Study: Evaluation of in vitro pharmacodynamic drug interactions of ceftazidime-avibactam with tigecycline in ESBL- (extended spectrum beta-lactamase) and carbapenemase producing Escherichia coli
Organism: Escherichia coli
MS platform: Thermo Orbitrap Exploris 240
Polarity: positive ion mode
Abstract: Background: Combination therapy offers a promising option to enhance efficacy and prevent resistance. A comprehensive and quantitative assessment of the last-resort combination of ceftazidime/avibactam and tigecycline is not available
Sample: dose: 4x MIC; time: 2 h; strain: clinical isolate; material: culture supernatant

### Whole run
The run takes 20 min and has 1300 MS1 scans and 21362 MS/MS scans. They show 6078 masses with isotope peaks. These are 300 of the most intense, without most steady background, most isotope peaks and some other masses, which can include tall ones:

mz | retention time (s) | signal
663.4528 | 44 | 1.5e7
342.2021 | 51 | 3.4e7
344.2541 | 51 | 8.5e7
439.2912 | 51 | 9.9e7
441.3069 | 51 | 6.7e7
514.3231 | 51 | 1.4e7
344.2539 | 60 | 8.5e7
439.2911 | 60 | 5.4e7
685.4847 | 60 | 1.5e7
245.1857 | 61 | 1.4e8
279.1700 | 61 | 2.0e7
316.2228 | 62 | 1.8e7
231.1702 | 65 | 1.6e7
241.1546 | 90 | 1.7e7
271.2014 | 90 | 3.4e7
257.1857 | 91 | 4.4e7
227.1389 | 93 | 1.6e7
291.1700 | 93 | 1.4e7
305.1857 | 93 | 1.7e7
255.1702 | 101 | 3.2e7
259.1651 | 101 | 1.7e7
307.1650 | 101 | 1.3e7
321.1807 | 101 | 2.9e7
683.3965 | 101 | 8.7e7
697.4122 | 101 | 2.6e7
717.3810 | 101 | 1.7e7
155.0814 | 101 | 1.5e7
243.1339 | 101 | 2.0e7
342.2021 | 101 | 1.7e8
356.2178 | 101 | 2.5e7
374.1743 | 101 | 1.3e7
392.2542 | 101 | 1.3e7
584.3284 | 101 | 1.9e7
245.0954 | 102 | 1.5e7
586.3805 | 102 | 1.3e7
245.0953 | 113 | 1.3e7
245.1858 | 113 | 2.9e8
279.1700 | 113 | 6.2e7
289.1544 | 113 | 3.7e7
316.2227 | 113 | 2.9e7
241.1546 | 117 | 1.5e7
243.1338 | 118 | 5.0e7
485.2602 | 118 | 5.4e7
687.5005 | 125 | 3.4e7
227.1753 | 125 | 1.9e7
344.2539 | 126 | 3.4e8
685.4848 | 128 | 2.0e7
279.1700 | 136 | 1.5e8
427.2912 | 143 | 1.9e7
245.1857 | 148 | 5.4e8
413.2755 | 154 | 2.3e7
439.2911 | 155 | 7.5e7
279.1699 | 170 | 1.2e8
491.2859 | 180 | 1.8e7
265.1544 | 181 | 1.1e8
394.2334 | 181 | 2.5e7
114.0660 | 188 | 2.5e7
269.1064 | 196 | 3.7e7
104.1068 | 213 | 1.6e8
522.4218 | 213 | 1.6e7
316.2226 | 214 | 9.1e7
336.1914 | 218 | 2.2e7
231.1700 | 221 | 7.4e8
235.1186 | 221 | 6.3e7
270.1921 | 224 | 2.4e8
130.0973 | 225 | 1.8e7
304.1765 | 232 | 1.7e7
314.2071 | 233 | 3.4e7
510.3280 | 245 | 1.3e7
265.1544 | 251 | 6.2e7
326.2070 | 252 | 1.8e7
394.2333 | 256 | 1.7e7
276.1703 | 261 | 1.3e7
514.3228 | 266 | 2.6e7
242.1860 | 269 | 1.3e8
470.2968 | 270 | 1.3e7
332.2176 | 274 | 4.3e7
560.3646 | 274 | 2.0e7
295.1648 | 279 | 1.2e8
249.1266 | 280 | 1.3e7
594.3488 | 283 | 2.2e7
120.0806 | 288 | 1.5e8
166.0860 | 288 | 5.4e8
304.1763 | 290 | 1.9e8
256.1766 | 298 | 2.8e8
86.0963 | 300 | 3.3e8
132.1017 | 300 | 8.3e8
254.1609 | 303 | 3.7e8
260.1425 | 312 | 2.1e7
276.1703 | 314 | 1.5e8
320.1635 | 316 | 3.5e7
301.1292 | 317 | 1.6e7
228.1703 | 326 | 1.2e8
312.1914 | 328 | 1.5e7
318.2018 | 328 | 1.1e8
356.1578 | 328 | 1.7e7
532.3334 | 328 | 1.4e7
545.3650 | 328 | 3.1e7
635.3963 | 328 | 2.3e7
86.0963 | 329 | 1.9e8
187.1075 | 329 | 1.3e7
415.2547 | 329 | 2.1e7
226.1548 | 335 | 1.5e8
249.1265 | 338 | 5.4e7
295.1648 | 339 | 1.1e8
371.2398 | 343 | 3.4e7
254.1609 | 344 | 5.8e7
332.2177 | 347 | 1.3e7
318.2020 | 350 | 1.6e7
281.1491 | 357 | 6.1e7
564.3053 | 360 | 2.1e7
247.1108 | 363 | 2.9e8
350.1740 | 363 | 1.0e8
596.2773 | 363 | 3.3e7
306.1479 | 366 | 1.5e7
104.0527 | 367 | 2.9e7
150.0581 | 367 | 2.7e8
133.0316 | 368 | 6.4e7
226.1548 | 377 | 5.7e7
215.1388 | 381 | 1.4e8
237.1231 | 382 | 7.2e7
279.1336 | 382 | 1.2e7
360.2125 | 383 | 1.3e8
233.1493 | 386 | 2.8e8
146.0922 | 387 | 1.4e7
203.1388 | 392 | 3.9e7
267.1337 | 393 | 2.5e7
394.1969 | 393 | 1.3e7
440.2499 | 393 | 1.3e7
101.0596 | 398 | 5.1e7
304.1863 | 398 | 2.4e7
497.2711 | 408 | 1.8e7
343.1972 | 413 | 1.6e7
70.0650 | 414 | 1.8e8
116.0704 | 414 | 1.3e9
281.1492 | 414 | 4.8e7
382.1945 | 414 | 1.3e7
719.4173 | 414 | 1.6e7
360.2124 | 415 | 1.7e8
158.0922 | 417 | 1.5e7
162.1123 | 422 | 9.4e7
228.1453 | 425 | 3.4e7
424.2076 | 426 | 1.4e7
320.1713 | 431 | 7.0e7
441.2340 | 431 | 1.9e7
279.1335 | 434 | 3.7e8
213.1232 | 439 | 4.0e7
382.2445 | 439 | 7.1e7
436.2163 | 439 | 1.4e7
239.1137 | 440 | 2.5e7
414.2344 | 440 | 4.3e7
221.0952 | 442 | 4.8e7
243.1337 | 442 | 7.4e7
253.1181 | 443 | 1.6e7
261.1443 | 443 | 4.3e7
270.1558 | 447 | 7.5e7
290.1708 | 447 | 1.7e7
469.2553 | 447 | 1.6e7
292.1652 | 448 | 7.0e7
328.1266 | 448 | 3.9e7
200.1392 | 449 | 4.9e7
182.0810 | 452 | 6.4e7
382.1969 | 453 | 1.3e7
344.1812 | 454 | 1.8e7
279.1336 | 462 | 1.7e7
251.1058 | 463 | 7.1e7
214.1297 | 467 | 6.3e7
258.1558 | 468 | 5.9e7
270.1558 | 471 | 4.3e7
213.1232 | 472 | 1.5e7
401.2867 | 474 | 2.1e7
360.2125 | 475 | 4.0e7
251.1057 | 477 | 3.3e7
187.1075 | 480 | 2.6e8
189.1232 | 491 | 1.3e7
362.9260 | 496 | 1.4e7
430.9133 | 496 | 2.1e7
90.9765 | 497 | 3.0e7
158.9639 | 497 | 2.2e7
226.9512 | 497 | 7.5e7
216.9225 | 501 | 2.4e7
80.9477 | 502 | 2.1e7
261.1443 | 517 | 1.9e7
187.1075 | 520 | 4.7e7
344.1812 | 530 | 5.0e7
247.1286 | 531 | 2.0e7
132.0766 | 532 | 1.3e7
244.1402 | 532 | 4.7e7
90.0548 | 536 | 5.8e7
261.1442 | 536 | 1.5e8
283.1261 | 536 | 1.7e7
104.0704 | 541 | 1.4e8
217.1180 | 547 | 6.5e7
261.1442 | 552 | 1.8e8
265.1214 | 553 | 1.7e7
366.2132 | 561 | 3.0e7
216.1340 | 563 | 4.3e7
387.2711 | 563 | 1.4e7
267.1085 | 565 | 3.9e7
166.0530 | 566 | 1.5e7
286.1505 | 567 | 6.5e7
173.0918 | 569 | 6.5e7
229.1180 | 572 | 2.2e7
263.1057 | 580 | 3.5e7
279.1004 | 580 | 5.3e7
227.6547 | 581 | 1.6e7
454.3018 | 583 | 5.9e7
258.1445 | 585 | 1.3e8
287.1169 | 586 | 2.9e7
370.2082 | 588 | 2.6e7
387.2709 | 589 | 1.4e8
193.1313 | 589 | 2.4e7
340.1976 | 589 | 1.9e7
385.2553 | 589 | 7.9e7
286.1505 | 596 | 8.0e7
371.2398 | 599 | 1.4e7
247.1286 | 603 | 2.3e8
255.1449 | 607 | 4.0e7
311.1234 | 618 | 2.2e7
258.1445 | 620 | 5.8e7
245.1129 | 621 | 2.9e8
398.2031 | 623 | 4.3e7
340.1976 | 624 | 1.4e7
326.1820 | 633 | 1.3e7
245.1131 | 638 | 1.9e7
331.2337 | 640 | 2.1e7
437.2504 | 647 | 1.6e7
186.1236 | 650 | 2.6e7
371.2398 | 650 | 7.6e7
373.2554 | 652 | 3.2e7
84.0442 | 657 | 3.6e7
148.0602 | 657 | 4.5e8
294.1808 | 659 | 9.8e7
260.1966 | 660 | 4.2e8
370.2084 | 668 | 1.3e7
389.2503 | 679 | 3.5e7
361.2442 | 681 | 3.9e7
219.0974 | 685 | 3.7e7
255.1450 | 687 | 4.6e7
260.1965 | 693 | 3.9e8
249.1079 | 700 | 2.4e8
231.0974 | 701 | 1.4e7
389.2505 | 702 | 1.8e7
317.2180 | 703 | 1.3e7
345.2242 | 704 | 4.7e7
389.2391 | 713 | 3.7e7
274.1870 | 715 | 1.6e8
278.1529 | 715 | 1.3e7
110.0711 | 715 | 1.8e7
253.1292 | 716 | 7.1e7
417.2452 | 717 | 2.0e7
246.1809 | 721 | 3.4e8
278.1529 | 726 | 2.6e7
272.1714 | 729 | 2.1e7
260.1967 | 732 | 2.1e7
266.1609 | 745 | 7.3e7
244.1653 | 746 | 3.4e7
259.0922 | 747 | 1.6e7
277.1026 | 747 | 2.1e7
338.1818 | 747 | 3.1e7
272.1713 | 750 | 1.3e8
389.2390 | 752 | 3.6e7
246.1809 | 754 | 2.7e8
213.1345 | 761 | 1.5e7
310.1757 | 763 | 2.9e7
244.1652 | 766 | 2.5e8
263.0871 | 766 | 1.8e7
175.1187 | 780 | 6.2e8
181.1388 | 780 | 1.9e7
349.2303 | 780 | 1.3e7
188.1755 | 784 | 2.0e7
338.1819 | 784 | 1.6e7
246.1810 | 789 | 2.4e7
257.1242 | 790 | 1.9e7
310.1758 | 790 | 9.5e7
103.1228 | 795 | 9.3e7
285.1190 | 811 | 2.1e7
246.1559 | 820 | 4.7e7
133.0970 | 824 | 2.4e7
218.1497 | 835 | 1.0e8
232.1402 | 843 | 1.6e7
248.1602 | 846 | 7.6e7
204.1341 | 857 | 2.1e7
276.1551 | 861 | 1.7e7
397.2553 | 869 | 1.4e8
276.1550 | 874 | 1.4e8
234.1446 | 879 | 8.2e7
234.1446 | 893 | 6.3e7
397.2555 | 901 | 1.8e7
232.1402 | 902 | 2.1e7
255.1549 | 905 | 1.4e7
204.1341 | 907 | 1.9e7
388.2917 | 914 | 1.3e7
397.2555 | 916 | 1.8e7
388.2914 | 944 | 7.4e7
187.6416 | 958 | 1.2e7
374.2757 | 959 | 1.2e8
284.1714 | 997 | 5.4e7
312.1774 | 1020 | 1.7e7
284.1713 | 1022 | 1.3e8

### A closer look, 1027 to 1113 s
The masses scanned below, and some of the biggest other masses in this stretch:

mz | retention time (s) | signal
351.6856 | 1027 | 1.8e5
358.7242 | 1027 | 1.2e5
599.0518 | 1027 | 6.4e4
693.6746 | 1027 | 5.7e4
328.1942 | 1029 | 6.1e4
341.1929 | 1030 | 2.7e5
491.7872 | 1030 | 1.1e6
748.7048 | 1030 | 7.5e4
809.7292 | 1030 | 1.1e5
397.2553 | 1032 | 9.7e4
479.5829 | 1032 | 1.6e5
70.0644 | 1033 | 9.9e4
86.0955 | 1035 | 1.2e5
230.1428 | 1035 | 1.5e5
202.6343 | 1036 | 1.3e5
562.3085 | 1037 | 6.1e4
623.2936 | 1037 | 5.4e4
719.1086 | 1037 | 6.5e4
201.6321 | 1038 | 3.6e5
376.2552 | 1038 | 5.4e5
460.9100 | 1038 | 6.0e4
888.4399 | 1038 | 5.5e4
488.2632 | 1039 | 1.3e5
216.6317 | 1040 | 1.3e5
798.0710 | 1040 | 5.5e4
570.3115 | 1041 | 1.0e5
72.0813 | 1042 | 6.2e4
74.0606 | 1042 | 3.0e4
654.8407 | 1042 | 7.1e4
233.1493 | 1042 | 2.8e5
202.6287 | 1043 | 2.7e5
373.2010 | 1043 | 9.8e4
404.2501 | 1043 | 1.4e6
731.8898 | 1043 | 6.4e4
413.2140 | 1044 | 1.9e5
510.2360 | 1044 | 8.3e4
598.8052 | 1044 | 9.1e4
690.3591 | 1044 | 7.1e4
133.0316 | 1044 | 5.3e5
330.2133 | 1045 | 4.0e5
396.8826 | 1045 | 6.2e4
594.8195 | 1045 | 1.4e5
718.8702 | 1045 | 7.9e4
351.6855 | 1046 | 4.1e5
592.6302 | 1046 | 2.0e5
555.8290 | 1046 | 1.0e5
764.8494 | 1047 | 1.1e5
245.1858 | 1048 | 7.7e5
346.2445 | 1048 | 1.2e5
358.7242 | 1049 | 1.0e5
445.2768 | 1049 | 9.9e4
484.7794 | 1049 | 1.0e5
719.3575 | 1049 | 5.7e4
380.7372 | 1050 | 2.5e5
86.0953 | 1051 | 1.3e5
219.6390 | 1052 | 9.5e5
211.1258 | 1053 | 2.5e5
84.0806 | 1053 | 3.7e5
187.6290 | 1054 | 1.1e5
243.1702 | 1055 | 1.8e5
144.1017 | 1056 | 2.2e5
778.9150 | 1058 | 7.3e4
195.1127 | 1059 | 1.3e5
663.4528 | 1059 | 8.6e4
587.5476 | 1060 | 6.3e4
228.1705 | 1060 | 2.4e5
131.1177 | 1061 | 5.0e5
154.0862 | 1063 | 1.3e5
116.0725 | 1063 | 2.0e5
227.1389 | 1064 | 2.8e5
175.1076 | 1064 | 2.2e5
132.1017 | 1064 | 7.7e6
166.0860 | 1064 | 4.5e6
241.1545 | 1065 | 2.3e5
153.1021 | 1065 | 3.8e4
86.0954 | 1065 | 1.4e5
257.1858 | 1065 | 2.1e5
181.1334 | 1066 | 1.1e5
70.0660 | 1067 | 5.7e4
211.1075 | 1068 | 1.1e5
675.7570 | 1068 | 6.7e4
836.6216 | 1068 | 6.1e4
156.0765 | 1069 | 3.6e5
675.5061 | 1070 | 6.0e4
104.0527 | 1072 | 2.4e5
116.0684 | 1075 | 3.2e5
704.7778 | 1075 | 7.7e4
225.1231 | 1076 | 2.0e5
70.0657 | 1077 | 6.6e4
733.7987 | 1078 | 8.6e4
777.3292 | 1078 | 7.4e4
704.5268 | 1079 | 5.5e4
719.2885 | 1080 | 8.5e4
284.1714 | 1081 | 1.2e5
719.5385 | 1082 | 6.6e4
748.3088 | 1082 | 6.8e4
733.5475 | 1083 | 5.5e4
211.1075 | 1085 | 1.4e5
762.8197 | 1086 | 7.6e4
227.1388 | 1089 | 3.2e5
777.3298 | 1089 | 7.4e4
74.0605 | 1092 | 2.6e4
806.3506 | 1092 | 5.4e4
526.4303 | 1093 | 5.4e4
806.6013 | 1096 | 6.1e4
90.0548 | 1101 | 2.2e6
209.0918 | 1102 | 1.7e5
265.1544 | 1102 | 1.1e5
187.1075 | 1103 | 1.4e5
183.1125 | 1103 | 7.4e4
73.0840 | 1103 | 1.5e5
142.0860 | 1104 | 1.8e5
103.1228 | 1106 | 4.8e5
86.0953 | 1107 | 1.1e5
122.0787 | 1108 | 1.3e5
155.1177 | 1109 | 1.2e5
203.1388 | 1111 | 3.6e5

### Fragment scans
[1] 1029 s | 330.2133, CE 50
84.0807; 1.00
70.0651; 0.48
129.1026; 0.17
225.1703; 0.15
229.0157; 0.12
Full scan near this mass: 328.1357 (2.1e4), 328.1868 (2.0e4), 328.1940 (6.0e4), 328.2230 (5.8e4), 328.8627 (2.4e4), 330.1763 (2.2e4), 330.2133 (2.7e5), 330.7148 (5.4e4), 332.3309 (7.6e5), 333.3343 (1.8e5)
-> Likely formula C14H27N5O4 ([M+H]+, ion C14H28N5O4+). Estimated probability 0.77.
Peak assignments: 225.1703 C11H21N4O+ (loss of C3H7NO3); 129.1026 C6H13N2O+; 84.0807 C5H10N+; 70.0651 C4H8N+

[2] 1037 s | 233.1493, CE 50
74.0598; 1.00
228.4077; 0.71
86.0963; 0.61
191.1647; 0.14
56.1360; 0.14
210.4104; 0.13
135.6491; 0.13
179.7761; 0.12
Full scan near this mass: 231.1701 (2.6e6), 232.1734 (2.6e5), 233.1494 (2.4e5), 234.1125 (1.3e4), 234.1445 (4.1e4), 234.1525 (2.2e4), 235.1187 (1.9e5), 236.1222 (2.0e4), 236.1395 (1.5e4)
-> Likely formula C10H20N2O4 ([M+H]+, ion C10H21N2O4+). Estimated probability 0.72.
Peak assignments: 86.0963 C5H12N+ (loss of C5H9NO4); 74.0598 C3H8NO+ (loss of C7H13NO3)

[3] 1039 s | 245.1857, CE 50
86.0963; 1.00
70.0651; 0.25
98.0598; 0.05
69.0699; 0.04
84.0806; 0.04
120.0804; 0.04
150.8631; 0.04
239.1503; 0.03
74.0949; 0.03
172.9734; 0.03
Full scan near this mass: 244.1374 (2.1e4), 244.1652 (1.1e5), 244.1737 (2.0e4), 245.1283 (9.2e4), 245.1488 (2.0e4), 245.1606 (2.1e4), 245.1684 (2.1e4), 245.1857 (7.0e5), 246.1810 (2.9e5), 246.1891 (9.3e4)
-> Tentatively H-Leu-Ile-OH, CCC(C)C(NC(=O)C(N)CC(C)C)C(=O)O or a related isomer (C12H24N2O3, [M+H]+). Estimated probability 0.57. Class: Carboxylic acids and derivatives.
Peak assignments: 120.0804 C8H10N+; 98.0598 C5H8NO+ (loss of C7H17NO2); 86.0963 C5H12N+ (loss of C7H13NO3); 84.0806 C5H10N+ (loss of C7H15NO3); 70.0651 C4H8N+ (loss of C8H17NO3); 69.0699 C5H9+ (loss of C7H16N2O3)

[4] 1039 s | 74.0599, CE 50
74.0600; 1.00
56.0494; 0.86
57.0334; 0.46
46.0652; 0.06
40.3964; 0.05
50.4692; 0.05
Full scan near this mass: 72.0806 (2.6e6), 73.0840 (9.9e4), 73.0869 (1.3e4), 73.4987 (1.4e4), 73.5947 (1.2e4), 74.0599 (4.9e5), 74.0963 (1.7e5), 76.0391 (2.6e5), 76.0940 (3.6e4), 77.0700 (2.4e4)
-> Likely formula C3H7NO ([M+H]+, ion C3H8NO+). Estimated probability 0.89.
Ranked candidates for C3H7NO [M+H]+: Aminoacetone, CC(=O)CN 0.39; Propanamide, CCC(N)=O 0.09; 2-aminoprop-2-en-1-ol, C=C(N)CO 0.03; none of these 0.49
Peak assignments: 74.0600 C3H8NO+ (precursor); 57.0334 C3H5O+ (loss of NH3); 56.0494 C3H6N+ (loss of H2O); 46.0652 C2H8N+ (loss of CO)

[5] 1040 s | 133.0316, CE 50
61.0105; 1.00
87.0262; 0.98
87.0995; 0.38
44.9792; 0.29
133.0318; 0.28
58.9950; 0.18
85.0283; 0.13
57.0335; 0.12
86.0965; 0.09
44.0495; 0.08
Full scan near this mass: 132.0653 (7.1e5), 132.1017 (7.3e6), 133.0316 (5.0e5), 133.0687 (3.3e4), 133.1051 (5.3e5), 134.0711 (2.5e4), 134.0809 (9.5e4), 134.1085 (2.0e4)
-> Likely formula C5H8O2S ([M+H]+, ion C5H9O2S+). Estimated probability 0.72. The spectrum may be mixed.
Ranked candidates for C5H8O2S [M+H]+: 3-methylsulfanyloxolan-2-one, CSC1CCOC1=O 0.19; none of these 0.81
Peak assignments: 133.0318 C5H9O2S+ (precursor); 87.0262 C4H7S+ (loss of CH2O2); 85.0283 C4H5O2+ (loss of CH4S); 61.0105 C2H5S+ (loss of C3H4O2); 58.9950 C2H3S+ (loss of C3H6O2); 57.0335 C3H5O+ (loss of C2H4OS); 44.9792 CHS+ (loss of C4H8O2)

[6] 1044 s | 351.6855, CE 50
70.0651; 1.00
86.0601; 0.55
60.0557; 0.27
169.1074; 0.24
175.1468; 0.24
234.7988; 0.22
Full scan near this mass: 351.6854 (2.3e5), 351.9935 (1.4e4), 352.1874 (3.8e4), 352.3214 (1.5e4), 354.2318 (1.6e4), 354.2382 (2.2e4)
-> Small ions: 86.0601 C4H8NO+, 70.0651 C4H8N+.

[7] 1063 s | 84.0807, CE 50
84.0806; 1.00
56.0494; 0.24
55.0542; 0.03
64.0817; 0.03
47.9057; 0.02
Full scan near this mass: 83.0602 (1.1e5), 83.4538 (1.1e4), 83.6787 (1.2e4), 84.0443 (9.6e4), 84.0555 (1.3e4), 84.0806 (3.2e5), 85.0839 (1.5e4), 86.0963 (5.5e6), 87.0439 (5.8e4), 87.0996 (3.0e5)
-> Composition C5H10N+; not identified further. Possibly formed in the source. Estimated probability 1.00.
Peak assignments: 84.0806 C5H10N+ (precursor); 56.0494 C3H6N+ (loss of C2H4); 55.0542 C4H7+ (loss of CH3N)

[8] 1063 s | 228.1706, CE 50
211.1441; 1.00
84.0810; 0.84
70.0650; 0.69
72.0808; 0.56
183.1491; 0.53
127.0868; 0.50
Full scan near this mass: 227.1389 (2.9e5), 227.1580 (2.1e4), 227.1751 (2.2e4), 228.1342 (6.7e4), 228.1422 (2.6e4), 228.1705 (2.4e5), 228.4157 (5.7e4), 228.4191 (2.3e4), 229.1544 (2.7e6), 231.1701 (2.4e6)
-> Composition C11H22N3O2+; not identified further. Estimated probability 0.97.
Peak assignments: 211.1441 C11H19N2O2+ (loss of NH3); 183.1491 C10H19N2O+ (loss of CH3NO); 127.0868 C6H11N2O+ (loss of C5H11NO); 84.0810 C5H10N+ (loss of C6H12N2O2); 72.0808 C4H10N+ (loss of C7H12N2O2); 70.0650 C4H8N+ (loss of C7H14N2O2)

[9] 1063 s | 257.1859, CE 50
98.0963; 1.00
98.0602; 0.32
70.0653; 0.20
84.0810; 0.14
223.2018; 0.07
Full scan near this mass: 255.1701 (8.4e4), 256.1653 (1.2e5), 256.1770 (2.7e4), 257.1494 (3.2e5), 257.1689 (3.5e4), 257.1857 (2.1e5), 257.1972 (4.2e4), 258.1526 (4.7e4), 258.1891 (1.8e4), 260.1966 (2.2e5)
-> Composition C13H25N2O3+; not identified further. Estimated probability 0.97.
Peak assignments: 98.0963 C6H12N+ (loss of C7H13NO3); 98.0602 C5H8NO+ (loss of C8H17NO2); 84.0810 C5H10N+ (loss of C8H15NO3); 70.0653 C4H8N+ (loss of C9H17NO3)

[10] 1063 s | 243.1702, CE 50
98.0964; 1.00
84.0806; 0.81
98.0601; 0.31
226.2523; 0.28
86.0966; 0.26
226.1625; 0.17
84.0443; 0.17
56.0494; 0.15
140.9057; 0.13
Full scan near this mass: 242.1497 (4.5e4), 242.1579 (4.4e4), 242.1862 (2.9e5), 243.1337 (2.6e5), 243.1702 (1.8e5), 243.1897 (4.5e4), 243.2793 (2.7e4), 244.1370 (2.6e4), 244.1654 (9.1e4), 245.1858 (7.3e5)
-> Composition C12H23N2O3+; not identified further. Estimated probability 0.96.
Peak assignments: 98.0964 C6H12N+ (loss of C6H11NO3); 98.0601 C5H8NO+ (loss of C7H15NO2); 86.0966 C5H12N+ (loss of C7H11NO3); 84.0806 C5H10N+ (loss of C7H13NO3); 84.0443 C4H6NO+ (loss of C8H17NO2); 56.0494 C3H6N+ (loss of C9H17NO3)

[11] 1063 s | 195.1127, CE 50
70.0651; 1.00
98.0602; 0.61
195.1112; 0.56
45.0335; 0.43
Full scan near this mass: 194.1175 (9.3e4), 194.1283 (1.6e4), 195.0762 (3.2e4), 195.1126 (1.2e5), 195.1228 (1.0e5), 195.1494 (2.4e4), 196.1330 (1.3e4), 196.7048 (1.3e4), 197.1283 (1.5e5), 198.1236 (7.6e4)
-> Composition C10H15N2O2+; not identified further. Estimated probability 0.99.
Peak assignments: 195.1112 C10H15N2O2+ (precursor); 98.0602 C5H8NO+ (loss of C5H7NO); 70.0651 C4H8N+ (loss of C6H7NO2); 45.0335 C2H5O+ (loss of C8H10N2O)

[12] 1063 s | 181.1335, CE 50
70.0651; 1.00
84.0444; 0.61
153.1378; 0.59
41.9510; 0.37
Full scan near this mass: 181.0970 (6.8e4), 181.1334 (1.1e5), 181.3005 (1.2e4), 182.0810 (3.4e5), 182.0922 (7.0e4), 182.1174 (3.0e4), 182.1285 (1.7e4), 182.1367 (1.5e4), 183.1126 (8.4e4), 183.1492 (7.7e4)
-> Composition C10H17N2O+; not identified further. Estimated probability 1.00.
Peak assignments: 153.1378 C9H17N2+ (loss of CO); 84.0444 C4H6NO+ (loss of C6H11N); 70.0651 C4H8N+ (loss of C6H9NO)

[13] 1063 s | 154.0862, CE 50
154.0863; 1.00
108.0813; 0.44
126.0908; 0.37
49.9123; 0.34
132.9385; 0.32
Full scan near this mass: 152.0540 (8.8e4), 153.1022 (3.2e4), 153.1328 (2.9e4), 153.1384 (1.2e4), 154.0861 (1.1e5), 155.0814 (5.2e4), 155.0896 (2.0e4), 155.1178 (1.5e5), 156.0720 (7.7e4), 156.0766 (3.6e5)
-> Composition C8H12NO2+; not identified further. Estimated probability 0.99.
Ranked candidates for C8H11NO2 [M+H]+: O=CN1CCC2CCC(=O)C21 0.10; none of these 0.90
Peak assignments: 154.0863 C8H12NO2+ (precursor); 126.0908 C7H12NO+ (loss of CO); 108.0813 C7H10N+ (loss of CH2O2)

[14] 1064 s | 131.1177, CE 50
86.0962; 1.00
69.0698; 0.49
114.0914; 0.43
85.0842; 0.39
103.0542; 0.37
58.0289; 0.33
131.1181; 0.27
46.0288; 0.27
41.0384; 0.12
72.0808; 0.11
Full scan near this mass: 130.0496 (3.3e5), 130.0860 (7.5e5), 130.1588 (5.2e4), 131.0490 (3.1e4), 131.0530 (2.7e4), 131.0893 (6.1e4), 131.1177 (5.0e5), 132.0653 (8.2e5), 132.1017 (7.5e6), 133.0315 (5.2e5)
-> Likely formula C6H14N2O ([M+H]+, ion C6H15N2O+). Estimated probability 0.97. Class: Carboxylic acids and derivatives.
Ranked candidates for C6H14N2O [M+H]+: N-(5-aminopentyl)formamide, NCCCCCNC=O 0.45; none of these 0.55
Peak assignments: 131.1181 C6H15N2O+ (precursor); 114.0914 C6H12NO+ (loss of NH3); 86.0962 C5H12N+ (loss of CH3NO); 72.0808 C4H10N+ (loss of C2H5NO); 69.0698 C5H9+ (loss of CH6N2O); 58.0289 C2H4NO+ (loss of C4H11N); 46.0288 CH4NO+ (loss of C5H11N); 41.0384 C3H5+ (loss of C3H10N2O)

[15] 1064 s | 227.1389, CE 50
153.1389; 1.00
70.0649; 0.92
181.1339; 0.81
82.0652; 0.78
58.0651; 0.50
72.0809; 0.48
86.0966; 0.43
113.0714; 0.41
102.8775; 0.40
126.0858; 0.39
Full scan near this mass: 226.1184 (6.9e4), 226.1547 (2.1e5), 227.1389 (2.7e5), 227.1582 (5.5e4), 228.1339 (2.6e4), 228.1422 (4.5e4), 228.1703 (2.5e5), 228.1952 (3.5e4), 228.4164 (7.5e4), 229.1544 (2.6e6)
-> Likely formula C11H18N2O3 ([M+H]+, ion C11H19N2O3+). Estimated probability 0.95.
Ranked candidates for C11H18N2O3 [M+H]+: cyclo(L-Leu-L-4-Hyp), CC(C)CC1NC(=O)C2CC(O)CN2C1=O 0.12; CC(C)CC1NC(=O)C2C(O)CCN2C1=O 0.10; CCC(C)C1NC(=O)C2C(O)CCN2C1=O 0.07; CCC(C)C1NC(=O)C2CCC(O)N2C1=O 0.04; Staphyloamide A, CCC(C)C1NC(=O)C2(O)CCCN2C1=O 0.04; none of these 0.63
Peak assignments: 181.1339 C10H17N2O+ (loss of CH2O2); 153.1389 C9H17N2+ (loss of C2H2O3); 113.0714 C5H9N2O+ (loss of C6H10O2); 86.0966 C5H12N+ (loss of C6H7NO3); 82.0652 C5H8N+ (loss of C6H11NO3); 72.0809 C4H10N+ (loss of C7H9NO3); 70.0649 C4H8N+ (loss of C7H11NO3); 58.0651 C3H8N+ (loss of C8H11NO3)

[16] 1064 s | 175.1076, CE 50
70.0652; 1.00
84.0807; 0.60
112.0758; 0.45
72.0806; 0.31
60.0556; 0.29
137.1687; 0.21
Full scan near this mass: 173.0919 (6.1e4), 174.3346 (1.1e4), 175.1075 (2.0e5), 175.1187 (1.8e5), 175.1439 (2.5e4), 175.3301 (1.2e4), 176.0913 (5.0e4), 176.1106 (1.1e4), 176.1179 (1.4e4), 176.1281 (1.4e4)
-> Composition C7H15N2O3+; not identified further. Estimated probability 0.99. Class: Carboxylic acids and derivatives.
Ranked candidates for C7H14N2O3 [M+H]+: N-epsilon-Formyl-L-lysine, NC(CCCCNC=O)C(=O)O 0.20; none of these 0.80
Peak assignments: 112.0758 C6H10NO+ (loss of CH5NO2); 84.0807 C5H10N+ (loss of C2H5NO3); 72.0806 C4H10N+ (loss of C3H5NO3); 70.0652 C4H8N+ (loss of C3H7NO3)

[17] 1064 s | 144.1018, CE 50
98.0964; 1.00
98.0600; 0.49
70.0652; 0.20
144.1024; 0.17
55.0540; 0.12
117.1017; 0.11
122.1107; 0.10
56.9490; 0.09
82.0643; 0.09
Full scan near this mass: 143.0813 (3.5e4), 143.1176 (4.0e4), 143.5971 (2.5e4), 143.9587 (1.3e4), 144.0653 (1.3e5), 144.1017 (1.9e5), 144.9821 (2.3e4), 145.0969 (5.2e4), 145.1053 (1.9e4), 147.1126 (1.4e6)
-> Composition C7H14NO2+; not identified further. Estimated probability 1.00.
Peak assignments: 144.1024 C7H14NO2+ (precursor); 98.0964 C6H12N+ (loss of CH2O2); 98.0600 C5H8NO+ (loss of C2H6O); 82.0643 C5H8N+ (loss of C2H6O2); 70.0652 C4H8N+ (loss of C3H6O2); 55.0540 C4H7+ (loss of C3H7NO2)

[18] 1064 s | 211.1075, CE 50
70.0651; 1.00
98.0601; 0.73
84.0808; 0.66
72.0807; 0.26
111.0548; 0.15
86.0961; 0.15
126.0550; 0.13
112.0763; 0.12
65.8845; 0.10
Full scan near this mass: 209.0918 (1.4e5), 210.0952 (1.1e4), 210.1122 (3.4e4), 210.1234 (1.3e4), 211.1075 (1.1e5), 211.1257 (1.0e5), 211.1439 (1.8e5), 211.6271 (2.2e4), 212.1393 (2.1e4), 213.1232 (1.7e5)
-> Composition C10H15N2O3+; not identified further. Estimated probability 0.99.
Peak assignments: 126.0550 C6H8NO2+ (loss of C4H7NO); 112.0763 C6H10NO+ (loss of C4H5NO2); 111.0548 C5H7N2O+ (loss of C5H8O2); 98.0601 C5H8NO+ (loss of C5H7NO2); 86.0961 C5H12N+ (loss of C5H3NO3); 84.0808 C5H10N+ (loss of C5H5NO3); 72.0807 C4H10N+ (loss of C6H5NO3); 70.0651 C4H8N+ (loss of C6H7NO3)

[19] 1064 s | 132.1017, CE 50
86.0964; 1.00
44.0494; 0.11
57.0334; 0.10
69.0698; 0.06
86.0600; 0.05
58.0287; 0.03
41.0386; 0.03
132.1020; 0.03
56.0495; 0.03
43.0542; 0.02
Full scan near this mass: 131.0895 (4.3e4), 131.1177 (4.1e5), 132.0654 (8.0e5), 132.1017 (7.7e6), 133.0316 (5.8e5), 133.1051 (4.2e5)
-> [M+H]+ of C6H13NO2. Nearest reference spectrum Leucine, CC(C)CC(N)C(=O)O; the fit is partial, so an isomer is as likely. Ambiguous: Norleucine (CCCCC(N)C(=O)O) fits too. Belongs to Carboxylic acids and derivatives.
Peak assignments: 132.1020 C6H14NO2+ (precursor); 86.0964 C5H12N+ (loss of CH2O2); 69.0698 C5H9+ (loss of CH5NO2); 44.0494 C2H6N+ (loss of C4H8O2); 43.0542 C3H7+ (loss of C3H7NO2); 41.0386 C3H5+ (loss of C3H9NO2)

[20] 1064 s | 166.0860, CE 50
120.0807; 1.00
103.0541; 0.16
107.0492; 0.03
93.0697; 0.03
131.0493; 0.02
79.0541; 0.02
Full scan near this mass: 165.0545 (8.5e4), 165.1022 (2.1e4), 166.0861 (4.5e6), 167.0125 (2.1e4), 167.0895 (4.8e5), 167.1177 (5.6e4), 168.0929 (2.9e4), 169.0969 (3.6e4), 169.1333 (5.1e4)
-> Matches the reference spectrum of Phenylalanine. Formula C9H11NO2, ion [M+H]+, structure NC(Cc1ccccc1)C(=O)O. Belongs to Organic acids and derivatives > Carboxylic acids and derivatives.
Peak assignments: 131.0493 C9H7O+ (loss of H2O + NH3); 120.0807 C8H10N+ (loss of CH2O2); 107.0492 C7H7O+ (loss of C2H5NO); 103.0541 C8H7+ (loss of CH5NO2); 93.0697 C7H9+ (loss of C2H3NO2); 79.0541 C6H7+ (loss of C3H5NO2)

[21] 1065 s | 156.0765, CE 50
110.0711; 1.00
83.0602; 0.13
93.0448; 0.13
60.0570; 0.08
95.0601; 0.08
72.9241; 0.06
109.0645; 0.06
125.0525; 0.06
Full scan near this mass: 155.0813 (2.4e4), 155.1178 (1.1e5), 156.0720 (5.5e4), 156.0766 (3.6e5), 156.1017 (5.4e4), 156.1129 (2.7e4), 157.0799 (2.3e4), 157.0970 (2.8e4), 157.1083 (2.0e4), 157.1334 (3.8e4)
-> Composition C6H10N3O2+; not identified further. Estimated probability 1.00. Class: Carboxylic acids and derivatives.
Peak assignments: 110.0711 C5H8N3+ (loss of CH2O2); 95.0601 C5H7N2+ (loss of CH3NO2); 93.0448 C5H5N2+ (loss of CH5NO2); 83.0602 C4H7N2+ (loss of C2H3NO2)

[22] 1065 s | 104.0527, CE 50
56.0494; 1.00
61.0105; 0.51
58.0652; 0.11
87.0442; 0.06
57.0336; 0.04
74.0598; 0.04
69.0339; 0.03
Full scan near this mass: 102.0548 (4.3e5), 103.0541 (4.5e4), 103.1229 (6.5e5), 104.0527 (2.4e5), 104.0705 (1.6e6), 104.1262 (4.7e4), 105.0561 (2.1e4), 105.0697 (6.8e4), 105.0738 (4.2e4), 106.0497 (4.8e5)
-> Composition C4H10NS+; not identified further. Possibly formed in the source. Estimated probability 1.00.
Peak assignments: 61.0105 C2H5S+ (loss of C2H5N); 58.0652 C3H8N+ (loss of CH2S); 56.0494 C3H6N+ (loss of CH4S)

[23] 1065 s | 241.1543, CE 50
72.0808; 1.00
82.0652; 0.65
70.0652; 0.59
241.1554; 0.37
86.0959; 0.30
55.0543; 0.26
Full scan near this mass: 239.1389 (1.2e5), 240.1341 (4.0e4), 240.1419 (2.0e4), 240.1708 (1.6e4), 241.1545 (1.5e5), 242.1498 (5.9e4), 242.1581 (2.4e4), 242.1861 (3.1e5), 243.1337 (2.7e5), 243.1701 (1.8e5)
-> Likely formula C12H20N2O3 ([M+H]+, ion C12H21N2O3+). Estimated probability 0.88. Class: Carboxylic acids and derivatives.
Peak assignments: 241.1554 C12H21N2O3+ (precursor); 86.0959 C5H12N+ (loss of C7H9NO3); 82.0652 C5H8N+ (loss of C7H13NO3); 72.0808 C4H10N+ (loss of C8H11NO3); 70.0652 C4H8N+ (loss of C8H13NO3); 55.0543 C4H7+ (loss of C8H14N2O3)

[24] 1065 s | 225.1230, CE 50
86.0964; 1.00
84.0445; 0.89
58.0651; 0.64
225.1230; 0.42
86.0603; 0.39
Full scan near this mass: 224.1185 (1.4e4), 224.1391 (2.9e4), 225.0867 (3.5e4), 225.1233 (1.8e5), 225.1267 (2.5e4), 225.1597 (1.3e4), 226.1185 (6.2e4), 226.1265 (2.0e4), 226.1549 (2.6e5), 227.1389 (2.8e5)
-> Composition C11H17N2O3+; not identified further. Estimated probability 0.98.
Peak assignments: 225.1230 C11H17N2O3+ (precursor); 86.0964 C5H12N+ (loss of C6H5NO3); 86.0603 C4H8NO+ (loss of C7H9NO2); 84.0445 C4H6NO+ (loss of C7H11NO2); 58.0651 C3H8N+ (loss of C8H9NO3)

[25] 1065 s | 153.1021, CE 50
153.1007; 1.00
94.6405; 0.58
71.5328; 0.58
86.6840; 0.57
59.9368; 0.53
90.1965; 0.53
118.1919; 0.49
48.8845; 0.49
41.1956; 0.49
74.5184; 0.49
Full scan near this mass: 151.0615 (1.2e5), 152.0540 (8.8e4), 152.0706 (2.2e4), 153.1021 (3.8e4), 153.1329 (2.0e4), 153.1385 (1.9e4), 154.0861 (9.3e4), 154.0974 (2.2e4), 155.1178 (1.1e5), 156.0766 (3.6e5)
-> Tentative composition C8H13N2O+. Possibly formed in the source. Some main peaks are unassigned, so the spectrum may be mixed. The spectrum may be mixed.

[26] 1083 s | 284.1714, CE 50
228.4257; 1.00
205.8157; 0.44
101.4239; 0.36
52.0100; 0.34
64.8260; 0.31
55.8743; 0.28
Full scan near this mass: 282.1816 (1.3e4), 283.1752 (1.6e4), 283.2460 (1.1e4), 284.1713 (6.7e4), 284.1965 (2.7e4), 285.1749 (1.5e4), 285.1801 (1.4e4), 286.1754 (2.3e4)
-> Composition C12H22N5O3+; not identified further. This scan alone may not settle the call. Some main peaks are unassigned, so the spectrum may be mixed.

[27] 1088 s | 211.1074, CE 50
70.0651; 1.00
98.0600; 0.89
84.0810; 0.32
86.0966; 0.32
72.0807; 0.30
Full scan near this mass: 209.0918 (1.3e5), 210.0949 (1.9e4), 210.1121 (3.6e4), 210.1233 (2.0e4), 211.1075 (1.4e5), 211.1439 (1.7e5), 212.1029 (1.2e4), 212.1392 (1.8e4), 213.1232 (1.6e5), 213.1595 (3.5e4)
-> Composition C10H15N2O3+; not identified further. Estimated probability 1.00.
Peak assignments: 98.0600 C5H8NO+ (loss of C5H7NO2); 86.0966 C5H12N+ (loss of C5H3NO3); 84.0810 C5H10N+ (loss of C5H5NO3); 72.0807 C4H10N+ (loss of C6H5NO3); 70.0651 C4H8N+ (loss of C6H7NO3)

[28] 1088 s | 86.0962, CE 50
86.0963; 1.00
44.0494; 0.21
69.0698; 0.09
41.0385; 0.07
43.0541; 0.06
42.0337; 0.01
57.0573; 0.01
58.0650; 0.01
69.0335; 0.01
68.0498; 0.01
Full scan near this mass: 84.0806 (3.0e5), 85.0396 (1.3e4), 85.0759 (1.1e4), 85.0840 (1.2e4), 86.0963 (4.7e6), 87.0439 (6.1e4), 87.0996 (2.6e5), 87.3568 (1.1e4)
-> Composition C5H12N+; not identified further. Possibly formed in the source. Estimated probability 1.00.
Peak assignments: 86.0963 C5H12N+ (precursor); 69.0698 C5H9+ (loss of NH3); 58.0650 C3H8N+ (loss of C2H4); 44.0494 C2H6N+ (loss of C3H6); 43.0541 C3H7+ (loss of C2H5N); 42.0337 C2H4N+ (loss of C3H8); 41.0385 C3H5+ (loss of C2H7N)

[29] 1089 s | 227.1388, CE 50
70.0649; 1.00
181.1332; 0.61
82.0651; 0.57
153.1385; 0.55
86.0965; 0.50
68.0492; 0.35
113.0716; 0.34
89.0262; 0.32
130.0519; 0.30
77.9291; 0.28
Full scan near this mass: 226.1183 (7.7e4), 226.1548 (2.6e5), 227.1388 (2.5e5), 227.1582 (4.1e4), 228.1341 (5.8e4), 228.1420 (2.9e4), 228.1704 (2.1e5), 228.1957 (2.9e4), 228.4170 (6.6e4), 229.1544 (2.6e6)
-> Likely formula C11H18N2O3 ([M+H]+, ion C11H19N2O3+). Estimated probability 0.93. Class: Carboxylic acids and derivatives.
Peak assignments: 181.1332 C10H17N2O+ (loss of CH2O2); 153.1385 C9H17N2+ (loss of C2H2O3); 130.0519 C8H6N2+•; 113.0716 C5H9N2O+ (loss of C6H10O2); 86.0965 C5H12N+ (loss of C6H7NO3); 82.0651 C5H8N+ (loss of C6H11NO3); 70.0649 C4H8N+ (loss of C7H11NO3); 68.0492 C4H6N+ (loss of C7H13NO3)

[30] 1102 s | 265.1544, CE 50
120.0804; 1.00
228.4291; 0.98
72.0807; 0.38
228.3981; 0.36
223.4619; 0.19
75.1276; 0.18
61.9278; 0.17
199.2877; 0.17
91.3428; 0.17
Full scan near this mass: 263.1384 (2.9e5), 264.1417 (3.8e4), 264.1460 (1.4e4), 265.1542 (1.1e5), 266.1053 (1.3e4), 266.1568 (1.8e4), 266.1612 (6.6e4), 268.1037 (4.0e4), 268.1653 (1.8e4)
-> Composition C14H21N2O3+; not identified further. Some main peaks are unassigned, so the spectrum may be mixed.

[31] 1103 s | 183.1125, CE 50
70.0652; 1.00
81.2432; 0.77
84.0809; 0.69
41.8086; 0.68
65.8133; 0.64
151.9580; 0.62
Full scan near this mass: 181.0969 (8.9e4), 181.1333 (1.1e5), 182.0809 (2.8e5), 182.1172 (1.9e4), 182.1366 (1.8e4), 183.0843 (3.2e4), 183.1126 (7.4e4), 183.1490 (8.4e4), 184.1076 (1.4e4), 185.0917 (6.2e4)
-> Likely formula C9H14N2O2 ([M+H]+, ion C9H15N2O2+). Some main peaks are unassigned, so the spectrum may be mixed. The spectrum may be mixed.

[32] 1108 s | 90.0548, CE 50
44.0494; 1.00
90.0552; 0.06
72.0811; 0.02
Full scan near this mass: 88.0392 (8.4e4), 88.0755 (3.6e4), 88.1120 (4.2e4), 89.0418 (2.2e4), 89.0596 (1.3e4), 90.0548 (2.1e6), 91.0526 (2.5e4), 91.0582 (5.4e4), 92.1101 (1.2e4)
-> Tentatively Alanine, CC(N)C(=O)O (C3H7NO2, [M+H]+). Estimated probability 0.51. Class: Carboxylic acids and derivatives.
Ranked candidates for C3H7NO2 [M+H]+: Alanine, CC(N)C(=O)O 0.51; Sarcosine, CNCC(=O)O 0.13; none of these 0.36
Peak assignments: 90.0552 C3H8NO2+ (precursor); 44.0494 C2H6N+ (loss of CH2O2)

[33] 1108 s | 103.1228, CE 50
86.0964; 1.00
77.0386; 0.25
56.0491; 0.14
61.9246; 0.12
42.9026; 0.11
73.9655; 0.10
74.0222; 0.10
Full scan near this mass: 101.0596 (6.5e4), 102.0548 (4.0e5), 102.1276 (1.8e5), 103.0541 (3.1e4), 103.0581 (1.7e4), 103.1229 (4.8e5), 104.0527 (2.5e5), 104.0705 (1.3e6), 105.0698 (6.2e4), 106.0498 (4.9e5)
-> Likely formula C5H14N2 ([M+H]+, ion C5H15N2+). Estimated probability 0.78. Class: Organonitrogen compounds. This scan alone may not settle the call.
Ranked candidates for C5H14N2 [M+H]+: Dimethylaminopropylamine, CN(C)CCCN 0.29; Cadaverine, NCCCCCN 0.06; N-Isopropylethylenediamine, CC(C)NCCN 0.05; none of these 0.60
Peak assignments: 86.0964 C5H12N+ (loss of NH3); 56.0491 C3H6N+

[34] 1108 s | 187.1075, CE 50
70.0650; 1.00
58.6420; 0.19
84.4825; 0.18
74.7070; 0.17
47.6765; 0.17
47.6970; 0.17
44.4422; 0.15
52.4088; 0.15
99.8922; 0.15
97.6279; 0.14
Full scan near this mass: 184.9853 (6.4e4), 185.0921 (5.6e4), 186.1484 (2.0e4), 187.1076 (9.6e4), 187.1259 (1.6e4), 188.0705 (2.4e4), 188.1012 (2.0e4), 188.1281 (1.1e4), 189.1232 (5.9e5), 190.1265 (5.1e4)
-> Likely formula C8H14N2O3 ([M+H]+, ion C8H15N2O3+). Some main peaks are unassigned, so the spectrum may be mixed.

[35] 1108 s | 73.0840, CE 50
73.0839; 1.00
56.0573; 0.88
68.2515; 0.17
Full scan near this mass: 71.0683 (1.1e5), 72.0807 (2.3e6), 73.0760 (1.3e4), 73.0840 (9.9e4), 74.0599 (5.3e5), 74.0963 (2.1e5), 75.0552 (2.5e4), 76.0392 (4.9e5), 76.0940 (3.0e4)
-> Composition C4H10N+; not identified further. What was isolated is the M+1 isotope of that ion.

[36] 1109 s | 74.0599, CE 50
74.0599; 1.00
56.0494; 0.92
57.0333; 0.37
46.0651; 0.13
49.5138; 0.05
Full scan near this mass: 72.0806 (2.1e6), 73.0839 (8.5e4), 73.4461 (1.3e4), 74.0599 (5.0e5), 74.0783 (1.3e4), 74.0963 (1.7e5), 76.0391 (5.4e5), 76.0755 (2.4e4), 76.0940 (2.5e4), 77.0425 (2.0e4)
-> Likely formula C3H7NO ([M+H]+, ion C3H8NO+). Estimated probability 0.89.
Ranked candidates for C3H7NO [M+H]+: Aminoacetone, CC(=O)CN 0.39; Propanamide, CCC(N)=O 0.09; 2-aminoprop-2-en-1-ol, C=C(N)CO 0.03; none of these 0.49
Peak assignments: 74.0599 C3H8NO+ (precursor); 57.0333 C3H5O+ (loss of NH3); 56.0494 C3H6N+ (loss of H2O); 46.0651 C2H8N+ (loss of CO)

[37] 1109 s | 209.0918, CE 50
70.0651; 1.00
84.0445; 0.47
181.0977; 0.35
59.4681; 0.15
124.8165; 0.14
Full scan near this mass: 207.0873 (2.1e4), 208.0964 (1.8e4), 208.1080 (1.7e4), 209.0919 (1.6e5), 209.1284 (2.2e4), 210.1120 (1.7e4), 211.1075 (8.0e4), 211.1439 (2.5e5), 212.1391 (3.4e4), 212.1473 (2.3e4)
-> Composition C10H13N2O3+; not identified further. Estimated probability 1.00.
Ranked candidates: 1,7-diazatricyclo[7.3.0.03,7]dodecane-2,6,8-trione, O=C1C2CCC(=O)N2C(=O)C2CCCN12 as [M+H]+ 0.21; Cyclo(Pro-Glu), O=C(O)CCC1NC(=O)C2CCCN2C1=O as [M+H-H2O]+ 0.10; PyroGlu-Pro, O=C1CCC(C(=O)N2CCCC2C(=O)O)N1 as [M+H-H2O]+ 0.06; none of these 0.63
Peak assignments: 181.0977 C9H13N2O2+ (loss of CO); 84.0445 C4H6NO+ (loss of C6H7NO2); 70.0651 C4H8N+ (loss of C6H5NO3)

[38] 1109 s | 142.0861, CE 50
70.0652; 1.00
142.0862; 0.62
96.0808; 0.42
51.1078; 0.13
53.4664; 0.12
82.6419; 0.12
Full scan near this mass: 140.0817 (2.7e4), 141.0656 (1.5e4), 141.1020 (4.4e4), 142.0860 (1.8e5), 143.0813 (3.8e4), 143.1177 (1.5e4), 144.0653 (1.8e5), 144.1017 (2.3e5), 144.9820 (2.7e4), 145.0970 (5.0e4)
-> Composition C7H12NO2+; not identified further. Estimated probability 1.00.
Ranked candidates for C7H11NO2 [M+H]+: CC1OC(=O)C2CCCN12 0.18; none of these 0.82
Peak assignments: 142.0862 C7H12NO2+ (precursor); 96.0808 C6H10N+ (loss of CH2O2); 70.0652 C4H8N+ (loss of C3H4O2)

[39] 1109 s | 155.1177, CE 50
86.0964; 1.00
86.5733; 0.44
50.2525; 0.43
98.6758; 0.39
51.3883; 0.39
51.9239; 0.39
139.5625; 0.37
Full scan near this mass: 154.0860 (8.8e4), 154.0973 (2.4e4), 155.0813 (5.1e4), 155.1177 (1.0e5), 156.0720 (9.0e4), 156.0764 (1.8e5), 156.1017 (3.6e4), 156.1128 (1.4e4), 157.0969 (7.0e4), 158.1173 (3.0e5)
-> Composition C8H15N2O+; not identified further. This scan alone may not settle the call. Some main peaks are unassigned, so the spectrum may be mixed.

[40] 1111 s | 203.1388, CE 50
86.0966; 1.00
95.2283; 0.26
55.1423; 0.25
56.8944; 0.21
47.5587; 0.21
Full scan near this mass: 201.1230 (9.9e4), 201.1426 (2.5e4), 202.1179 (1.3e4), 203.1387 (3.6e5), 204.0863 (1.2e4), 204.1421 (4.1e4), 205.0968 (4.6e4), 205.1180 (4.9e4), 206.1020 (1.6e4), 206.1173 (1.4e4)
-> Likely formula C9H18N2O3 ([M+H]+, ion C9H19N2O3+). This scan alone may not settle the call. Estimated probability 0.78.
Ranked candidates for C9H18N2O3 [M+H]+: Ala-Leu, CC(C)CC(NC(=O)C(C)N)C(=O)O 0.33; Ala-Ile, CCC(C)C(NC(=O)C(C)N)C(=O)O 0.04; Leu-ala, CC(C)CC(N)C(=O)NC(C)C(=O)O 0.04; none of these 0.59
Peak assignments: 86.0966 C5H12N+ (loss of C4H7NO3)

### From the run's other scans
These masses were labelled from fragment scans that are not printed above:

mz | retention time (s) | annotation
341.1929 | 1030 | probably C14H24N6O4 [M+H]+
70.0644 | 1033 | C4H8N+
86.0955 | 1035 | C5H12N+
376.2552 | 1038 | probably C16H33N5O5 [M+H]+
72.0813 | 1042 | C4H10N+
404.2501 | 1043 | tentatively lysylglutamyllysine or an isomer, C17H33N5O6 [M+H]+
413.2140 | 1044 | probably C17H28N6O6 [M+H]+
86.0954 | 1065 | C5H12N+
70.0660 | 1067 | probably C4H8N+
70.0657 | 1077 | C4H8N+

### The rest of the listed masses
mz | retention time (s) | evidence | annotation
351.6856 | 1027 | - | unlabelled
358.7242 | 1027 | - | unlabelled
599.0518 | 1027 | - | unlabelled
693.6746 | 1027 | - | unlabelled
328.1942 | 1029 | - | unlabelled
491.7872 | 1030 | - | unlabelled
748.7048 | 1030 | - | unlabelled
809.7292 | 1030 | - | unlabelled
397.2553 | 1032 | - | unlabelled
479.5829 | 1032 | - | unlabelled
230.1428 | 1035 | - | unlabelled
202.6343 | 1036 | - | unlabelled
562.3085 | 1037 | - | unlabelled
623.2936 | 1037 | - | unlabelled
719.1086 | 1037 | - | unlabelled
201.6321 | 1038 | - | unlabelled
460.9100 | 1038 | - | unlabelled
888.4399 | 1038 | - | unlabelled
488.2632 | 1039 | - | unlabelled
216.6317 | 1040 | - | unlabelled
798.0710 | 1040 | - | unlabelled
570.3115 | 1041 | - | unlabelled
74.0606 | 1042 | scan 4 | probably C3H7NO [M+H]+
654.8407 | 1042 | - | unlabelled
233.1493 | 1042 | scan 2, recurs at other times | probably C10H20N2O4 [M+H]+ (perhaps background, or a peak's tail)
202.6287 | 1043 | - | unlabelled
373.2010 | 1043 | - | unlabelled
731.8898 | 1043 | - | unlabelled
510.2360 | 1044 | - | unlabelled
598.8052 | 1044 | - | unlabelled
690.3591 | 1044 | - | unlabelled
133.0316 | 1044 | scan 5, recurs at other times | probably C5H8O2S [M+H]+ (the spectrum may be mixed) (perhaps background, or a peak's tail)
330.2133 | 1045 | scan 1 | probably C14H27N5O4 [M+H]+
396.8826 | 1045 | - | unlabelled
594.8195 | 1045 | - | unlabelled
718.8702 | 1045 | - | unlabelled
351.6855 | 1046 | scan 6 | unlabelled
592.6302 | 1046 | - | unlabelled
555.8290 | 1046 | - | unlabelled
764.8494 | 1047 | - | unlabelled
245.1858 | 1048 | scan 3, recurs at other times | tentatively H-Leu-Ile-OH or an isomer, C12H24N2O3 [M+H]+ (perhaps background, or a peak's tail)
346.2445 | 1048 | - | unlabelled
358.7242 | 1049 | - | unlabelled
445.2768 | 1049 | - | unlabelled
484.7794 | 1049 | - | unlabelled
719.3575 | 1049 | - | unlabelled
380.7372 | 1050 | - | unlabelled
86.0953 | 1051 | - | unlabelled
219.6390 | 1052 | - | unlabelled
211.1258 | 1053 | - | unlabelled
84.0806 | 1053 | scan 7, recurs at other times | C5H10N+ (perhaps background, or a peak's tail)
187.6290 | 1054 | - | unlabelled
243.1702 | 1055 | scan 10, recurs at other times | C12H23N2O3+ (perhaps background, or a peak's tail)
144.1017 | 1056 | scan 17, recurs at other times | C7H14NO2+ (perhaps background, or a peak's tail)
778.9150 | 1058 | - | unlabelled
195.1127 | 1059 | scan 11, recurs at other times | C10H15N2O2+ (perhaps background, or a peak's tail)
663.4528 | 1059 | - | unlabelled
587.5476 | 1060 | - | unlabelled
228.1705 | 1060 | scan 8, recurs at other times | C11H22N3O2+ (perhaps background, or a peak's tail)
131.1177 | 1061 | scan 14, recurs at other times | probably C6H14N2O [M+H]+ (perhaps background, or a peak's tail)
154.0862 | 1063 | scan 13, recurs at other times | C8H12NO2+ (perhaps background, or a peak's tail)
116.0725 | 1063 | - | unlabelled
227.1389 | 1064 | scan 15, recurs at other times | probably C11H18N2O3 [M+H]+ (perhaps background, or a peak's tail)
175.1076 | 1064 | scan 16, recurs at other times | C7H15N2O3+ (perhaps background, or a peak's tail)
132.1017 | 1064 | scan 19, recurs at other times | tentatively Leucine or an isomer, C6H13NO2 [M+H]+ (perhaps background, or a peak's tail)
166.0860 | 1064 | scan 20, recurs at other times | putatively Phenylalanine, C9H11NO2 [M+H]+ (perhaps background, or a peak's tail)
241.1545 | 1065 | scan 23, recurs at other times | probably C12H20N2O3 [M+H]+ (perhaps background, or a peak's tail)
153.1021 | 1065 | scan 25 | tentatively C8H13N2O+ (the spectrum may be mixed)
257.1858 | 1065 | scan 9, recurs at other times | C13H25N2O3+ (perhaps background, or a peak's tail)
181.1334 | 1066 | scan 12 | C10H17N2O+
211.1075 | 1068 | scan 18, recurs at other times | C10H15N2O3+ (perhaps background, or a peak's tail)
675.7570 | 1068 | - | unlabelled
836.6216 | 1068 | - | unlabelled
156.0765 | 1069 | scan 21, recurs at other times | C6H10N3O2+ (perhaps background, or a peak's tail)
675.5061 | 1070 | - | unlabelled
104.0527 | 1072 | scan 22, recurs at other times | C4H10NS+ (perhaps background, or a peak's tail)
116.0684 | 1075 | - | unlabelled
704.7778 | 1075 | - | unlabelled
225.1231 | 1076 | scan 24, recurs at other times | C11H17N2O3+ (perhaps background, or a peak's tail)
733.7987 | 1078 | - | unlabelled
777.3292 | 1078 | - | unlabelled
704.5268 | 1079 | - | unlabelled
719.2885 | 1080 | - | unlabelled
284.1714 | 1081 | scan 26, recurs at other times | probably C12H22N5O3+ (the spectrum may be mixed) (perhaps background, or a peak's tail)
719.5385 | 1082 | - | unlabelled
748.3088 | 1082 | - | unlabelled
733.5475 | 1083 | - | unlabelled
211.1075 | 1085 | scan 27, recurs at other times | C10H15N2O3+ (perhaps background, or a peak's tail)
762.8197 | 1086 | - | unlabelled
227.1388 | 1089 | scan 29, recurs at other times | probably C11H18N2O3 [M+H]+ (perhaps background, or a peak's tail)
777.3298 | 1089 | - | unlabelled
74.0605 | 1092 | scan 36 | probably C3H7NO [M+H]+
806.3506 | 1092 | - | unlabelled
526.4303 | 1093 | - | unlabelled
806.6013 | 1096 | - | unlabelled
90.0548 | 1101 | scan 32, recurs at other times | tentatively Alanine, C3H7NO2 [M+H]+ (perhaps background, or a peak's tail)
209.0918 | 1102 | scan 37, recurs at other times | C10H13N2O3+ (perhaps background, or a peak's tail)
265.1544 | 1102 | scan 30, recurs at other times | probably C14H21N2O3+ (the spectrum may be mixed) (perhaps background, or a peak's tail)
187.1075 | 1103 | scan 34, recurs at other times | probably C8H14N2O3 [M+H]+ (the spectrum may be mixed) (perhaps background, or a peak's tail)
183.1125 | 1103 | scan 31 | probably C9H14N2O2 [M+H]+ (the spectrum may be mixed)
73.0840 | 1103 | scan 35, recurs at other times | perhaps an isotope peak of C4H10N+ (perhaps background, or a peak's tail)
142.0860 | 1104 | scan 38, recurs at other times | C7H12NO2+ (perhaps background, or a peak's tail)
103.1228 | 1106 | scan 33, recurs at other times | probably C5H14N2 [M+H]+ (perhaps background, or a peak's tail)
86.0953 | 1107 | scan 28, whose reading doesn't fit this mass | unlabelled
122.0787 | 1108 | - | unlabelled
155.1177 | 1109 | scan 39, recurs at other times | probably C8H15N2O+ (the spectrum may be mixed) (perhaps background, or a peak's tail)
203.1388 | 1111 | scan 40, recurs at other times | probably C9H18N2O3 [M+H]+ (perhaps background, or a peak's tail)